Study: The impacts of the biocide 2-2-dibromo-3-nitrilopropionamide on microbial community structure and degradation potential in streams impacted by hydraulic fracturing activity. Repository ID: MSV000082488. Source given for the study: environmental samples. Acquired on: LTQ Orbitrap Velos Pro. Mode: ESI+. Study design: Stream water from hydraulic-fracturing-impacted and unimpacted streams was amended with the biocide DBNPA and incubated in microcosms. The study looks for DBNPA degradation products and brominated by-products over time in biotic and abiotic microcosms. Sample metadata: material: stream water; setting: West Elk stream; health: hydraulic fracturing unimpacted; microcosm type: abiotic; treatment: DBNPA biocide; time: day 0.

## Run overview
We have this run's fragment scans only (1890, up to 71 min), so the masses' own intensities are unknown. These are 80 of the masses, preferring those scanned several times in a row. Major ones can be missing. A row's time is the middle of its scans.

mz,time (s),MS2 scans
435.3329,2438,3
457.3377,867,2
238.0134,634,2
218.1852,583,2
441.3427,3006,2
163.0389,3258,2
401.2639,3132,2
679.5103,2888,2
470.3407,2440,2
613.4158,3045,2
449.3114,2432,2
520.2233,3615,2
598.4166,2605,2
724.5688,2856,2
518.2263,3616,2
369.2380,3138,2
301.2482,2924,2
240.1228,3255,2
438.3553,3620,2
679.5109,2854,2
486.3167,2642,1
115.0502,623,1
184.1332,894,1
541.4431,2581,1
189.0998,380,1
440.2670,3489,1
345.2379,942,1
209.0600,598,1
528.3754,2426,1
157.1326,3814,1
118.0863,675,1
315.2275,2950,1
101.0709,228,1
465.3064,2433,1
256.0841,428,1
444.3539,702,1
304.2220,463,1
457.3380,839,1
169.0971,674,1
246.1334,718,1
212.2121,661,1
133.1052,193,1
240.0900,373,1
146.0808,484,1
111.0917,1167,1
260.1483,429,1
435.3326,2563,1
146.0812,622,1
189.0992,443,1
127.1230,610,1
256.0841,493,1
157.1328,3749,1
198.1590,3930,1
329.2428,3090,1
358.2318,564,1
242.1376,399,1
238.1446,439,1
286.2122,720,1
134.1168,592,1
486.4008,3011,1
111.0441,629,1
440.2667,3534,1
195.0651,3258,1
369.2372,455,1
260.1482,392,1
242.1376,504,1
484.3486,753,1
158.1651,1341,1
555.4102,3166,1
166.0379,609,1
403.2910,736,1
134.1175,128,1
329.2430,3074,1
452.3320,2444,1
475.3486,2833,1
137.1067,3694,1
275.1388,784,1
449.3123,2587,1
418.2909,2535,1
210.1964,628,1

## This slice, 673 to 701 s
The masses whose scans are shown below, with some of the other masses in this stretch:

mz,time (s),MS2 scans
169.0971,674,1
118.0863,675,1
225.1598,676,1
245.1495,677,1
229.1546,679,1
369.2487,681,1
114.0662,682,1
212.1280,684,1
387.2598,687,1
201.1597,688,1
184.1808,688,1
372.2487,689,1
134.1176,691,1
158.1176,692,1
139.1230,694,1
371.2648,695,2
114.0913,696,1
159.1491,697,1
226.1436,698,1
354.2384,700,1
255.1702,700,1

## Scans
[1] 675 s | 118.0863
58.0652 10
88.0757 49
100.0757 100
The ion is C5H12NO2+. (p = 1.00).
Assigned peaks: 100.0757 = C5H10NO+ (loss of H2O); 88.0757 = C4H10NO+ (loss of CH2O); 58.0652 = C3H8N+ (loss of C2H4O2)

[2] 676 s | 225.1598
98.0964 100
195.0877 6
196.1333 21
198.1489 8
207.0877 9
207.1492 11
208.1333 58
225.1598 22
The ion is C12H21N2O2+. (p = 1.00).
Assigned peaks: 225.1598 = precursor; 208.1333 = C12H18NO2+ (loss of NH3); 207.1492 = C12H19N2O+ (loss of H2O); 198.1489 = C11H20NO2+ (loss of HCN); 196.1333 = C11H18NO2+ (loss of CH3N); 98.0964 = C6H12N+ (loss of C6H9NO2)

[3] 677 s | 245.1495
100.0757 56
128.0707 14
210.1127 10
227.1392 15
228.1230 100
The ion is C11H21N2O4+. (p = 0.92).
Assigned peaks: 228.1230 = C11H18NO4+ (loss of NH3); 227.1392 = C11H19N2O3+ (loss of H2O); 210.1127 = C11H16NO3+ (loss of H2O + NH3); 128.0707 = C6H10NO2+ (loss of C5H11NO2); 100.0757 = C5H10NO+ (loss of C6H11NO3)

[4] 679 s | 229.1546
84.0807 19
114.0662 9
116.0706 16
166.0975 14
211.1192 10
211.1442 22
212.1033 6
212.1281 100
Likely formula C11H20N2O3 ([M+H]+, ion C11H21N2O3+). (p = 0.92). Likely class: Carboxylic acids and derivatives.
Assigned peaks: 212.1281 = C11H18NO3+ (loss of NH3); 211.1442 = C11H19N2O2+ (loss of H2O); 116.0706 = C5H10NO2+ (loss of C6H11NO); 84.0807 = C5H10N+ (loss of C6H11NO3)

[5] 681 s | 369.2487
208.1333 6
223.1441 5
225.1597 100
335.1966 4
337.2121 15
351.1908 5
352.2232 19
Likely formula C18H32N4O4 ([M+H]+, ion C18H33N4O4+). (p = 0.72).
Assigned peaks: 352.2232 = C18H30N3O4+ (loss of NH3); 225.1597 = C12H21N2O2+ (loss of C6H12N2O2); 223.1441 = C12H19N2O2+ (loss of C6H14N2O2); 208.1333 = C12H18NO2+ (loss of C6H15N3O2)

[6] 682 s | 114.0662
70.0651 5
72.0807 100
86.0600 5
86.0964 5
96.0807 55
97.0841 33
Likely formula C4H7N3O ([M+H]+, ion C4H8N3O+). Much of the strong signal is not assigned to this ion.

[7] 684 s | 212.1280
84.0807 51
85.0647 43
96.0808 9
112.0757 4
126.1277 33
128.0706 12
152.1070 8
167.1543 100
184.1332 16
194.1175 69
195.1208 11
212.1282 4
Likely formula C11H17NO3 ([M+H]+, ion C11H18NO3+). (p = 0.74).
Assigned peaks: 212.1282 = precursor; 194.1175 = C11H16NO2+ (loss of H2O); 184.1332 = C10H18NO2+ (loss of CO); 152.1070 = C9H14NO+ (loss of C2H4O2); 128.0706 = C6H10NO2+ (loss of C5H8O); 126.1277 = C8H16N+ (loss of C3H2O3); 112.0757 = C6H10NO+ (loss of C5H8O2); 96.0808 = C6H10N+ (loss of C5H8O3); 85.0647 = C5H9O+ (loss of C6H9NO2); 84.0807 = C5H10N+ (loss of C6H8O3)

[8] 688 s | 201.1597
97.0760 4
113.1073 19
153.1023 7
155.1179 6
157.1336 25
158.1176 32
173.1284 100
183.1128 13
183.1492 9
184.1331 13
Likely formula C10H20N2O2 ([M+H]+, ion C10H21N2O2+). (p = 0.81).
Assigned peaks: 184.1331 = C10H18NO2+ (loss of NH3); 183.1492 = C10H19N2O+ (loss of H2O); 173.1284 = C8H17N2O2+ (loss of C2H4); 158.1176 = C8H16NO2+ (loss of C2H5N); 157.1336 = C8H17N2O+ (loss of C2H4O); 155.1179 = C8H15N2O+ (loss of C2H6O); 153.1023 = C8H13N2O+; 113.1073 = C6H13N2+ (loss of C4H8O2); 97.0760 = C5H9N2+ (loss of C5H12O2)

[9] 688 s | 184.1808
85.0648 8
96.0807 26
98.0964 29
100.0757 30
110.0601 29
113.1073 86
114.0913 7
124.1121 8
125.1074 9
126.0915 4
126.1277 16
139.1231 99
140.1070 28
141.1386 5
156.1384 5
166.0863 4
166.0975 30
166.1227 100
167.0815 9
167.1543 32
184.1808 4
The ion is C10H22N3+. (p = 0.99).
Assigned peaks: 184.1808 = precursor; 167.1543 = C10H19N2+ (loss of NH3); 141.1386 = C8H17N2+ (loss of C2H5N); 139.1231 = C8H15N2+ (loss of C2H7N); 126.1277 = C8H16N+ (loss of C2H6N2); 125.1074 = C7H13N2+ (loss of C3H9N); 124.1121 = C8H14N+ (loss of C2H8N2); 113.1073 = C6H13N2+ (loss of C4H9N); 98.0964 = C6H12N+ (loss of C4H10N2); 96.0807 = C6H10N+ (loss of C4H12N2)

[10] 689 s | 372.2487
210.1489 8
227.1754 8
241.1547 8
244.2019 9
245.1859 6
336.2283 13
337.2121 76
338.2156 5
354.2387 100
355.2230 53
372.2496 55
Likely formula C18H33N3O5 ([M+H]+, ion C18H34N3O5+). (p = 0.78).
Assigned peaks: 372.2496 = precursor; 355.2230 = C18H31N2O5+ (loss of NH3); 354.2387 = C18H32N3O4+ (loss of H2O); 337.2121 = C18H29N2O4+ (loss of H2O + NH3); 336.2283 = C18H30N3O3+ (loss of 2 H2O); 245.1859 = C12H25N2O3+ (loss of C6H9NO2); 244.2019 = C12H26N3O2+ (loss of C6H8O3); 241.1547 = C12H21N2O3+ (loss of C6H13NO2); 227.1754 = C12H23N2O2+ (loss of C6H11NO3); 210.1489 = C12H20NO2+ (loss of C6H14N2O3)

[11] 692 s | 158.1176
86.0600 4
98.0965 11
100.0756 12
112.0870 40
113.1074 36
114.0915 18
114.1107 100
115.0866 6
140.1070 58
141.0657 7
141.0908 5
Ion formula probably C8H16NO2+. The call may need more than this one scan.

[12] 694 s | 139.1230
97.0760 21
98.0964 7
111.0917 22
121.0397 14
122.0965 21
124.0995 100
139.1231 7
Likely formula C8H14N2 ([M+H]+, ion C8H15N2+). (p = 0.98).
Assigned peaks: 139.1231 = precursor; 122.0965 = C8H12N+ (loss of NH3); 111.0917 = C6H11N2+ (loss of C2H4); 98.0964 = C6H12N+ (loss of C2H3N); 97.0760 = C5H9N2+ (loss of C3H6)
Chance of each structure for C8H14N2 [M+H]+: 2,3,5,6-tetramethyl-1,2-dihydropyrazine, CC1=NC(C)=C(C)NC1C 6%; 5-methyl-6-propan-2-yl-2,3-dihydropyrazine, CC1=NCCN=C1C(C)C 6%; 5,6,7-trimethyl-2,3-dihydro-1H-1,4-diazepine, CC1=NCCNC(C)=C1C 3%; none of these 85%

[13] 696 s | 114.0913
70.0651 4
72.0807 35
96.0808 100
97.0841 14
Likely formula C6H11NO ([M+H]+, ion C6H12NO+). (p = 0.93).
Assigned peaks: 96.0808 = C6H10N+ (loss of H2O); 72.0807 = C4H10N+ (loss of C2H2O); 70.0651 = C4H8N+ (loss of C2H4O)

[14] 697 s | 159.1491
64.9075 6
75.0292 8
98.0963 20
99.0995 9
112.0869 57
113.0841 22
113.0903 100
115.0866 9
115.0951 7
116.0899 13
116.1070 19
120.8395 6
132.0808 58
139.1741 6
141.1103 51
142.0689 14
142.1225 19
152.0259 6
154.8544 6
Ion formula probably C8H19N2O+. Much of the strong signal is not assigned to this ion.

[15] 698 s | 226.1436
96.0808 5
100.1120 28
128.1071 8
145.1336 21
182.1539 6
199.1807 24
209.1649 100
Likely formula C12H19NO3 ([M+H]+, ion C12H20NO3+). Much of the strong signal is not assigned to this ion.

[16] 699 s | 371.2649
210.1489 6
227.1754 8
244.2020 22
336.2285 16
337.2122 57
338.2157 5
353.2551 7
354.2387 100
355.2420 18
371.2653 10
The ion is C18H35N4O4+. (p = 0.96).
Assigned peaks: 371.2653 = precursor; 354.2387 = C18H32N3O4+ (loss of NH3); 353.2551 = C18H33N4O3+ (loss of H2O); 336.2285 = C18H30N3O3+ (loss of H2O + NH3); 244.2020 = C12H26N3O2+ (loss of C6H9NO2); 227.1754 = C12H23N2O2+ (loss of C6H12N2O2); 210.1489 = C12H20NO2+ (loss of C6H15N3O2)

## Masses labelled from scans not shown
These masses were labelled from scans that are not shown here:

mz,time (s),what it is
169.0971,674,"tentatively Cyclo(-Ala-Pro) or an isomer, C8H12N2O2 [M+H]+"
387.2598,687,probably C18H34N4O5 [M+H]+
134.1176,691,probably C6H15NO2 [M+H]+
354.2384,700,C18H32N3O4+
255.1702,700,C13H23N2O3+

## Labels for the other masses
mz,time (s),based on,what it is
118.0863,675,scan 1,C5H12NO2+
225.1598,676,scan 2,C12H21N2O2+
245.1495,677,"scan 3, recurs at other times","C11H21N2O4+ (perhaps background, or a peak's tail)"
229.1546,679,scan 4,probably C11H20N2O3 [M+H]+
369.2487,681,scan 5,probably C18H32N4O4 [M+H]+
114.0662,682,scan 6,probably C4H7N3O [M+H]+ (the spectrum may be mixed)
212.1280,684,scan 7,probably C11H17NO3 [M+H]+
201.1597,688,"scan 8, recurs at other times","probably C10H20N2O2 [M+H]+ (perhaps background, or a peak's tail)"
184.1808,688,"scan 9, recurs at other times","C10H22N3+ (perhaps background, or a peak's tail)"
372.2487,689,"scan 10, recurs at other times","probably C18H33N3O5 [M+H]+ (perhaps background, or a peak's tail)"
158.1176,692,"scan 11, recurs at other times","tentatively C8H16NO2+ (perhaps background, or a peak's tail)"
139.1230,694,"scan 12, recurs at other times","probably C8H14N2 [M+H]+ (perhaps background, or a peak's tail)"
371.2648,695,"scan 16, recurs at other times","C18H35N4O4+ (perhaps background, or a peak's tail)"
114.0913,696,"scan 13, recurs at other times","probably C6H11NO [M+H]+ (perhaps background, or a peak's tail)"
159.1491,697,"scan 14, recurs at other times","tentatively C8H19N2O+ (the spectrum may be mixed) (perhaps background, or a peak's tail)"
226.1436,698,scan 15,probably C12H19NO3 [M+H]+ (the spectrum may be mixed)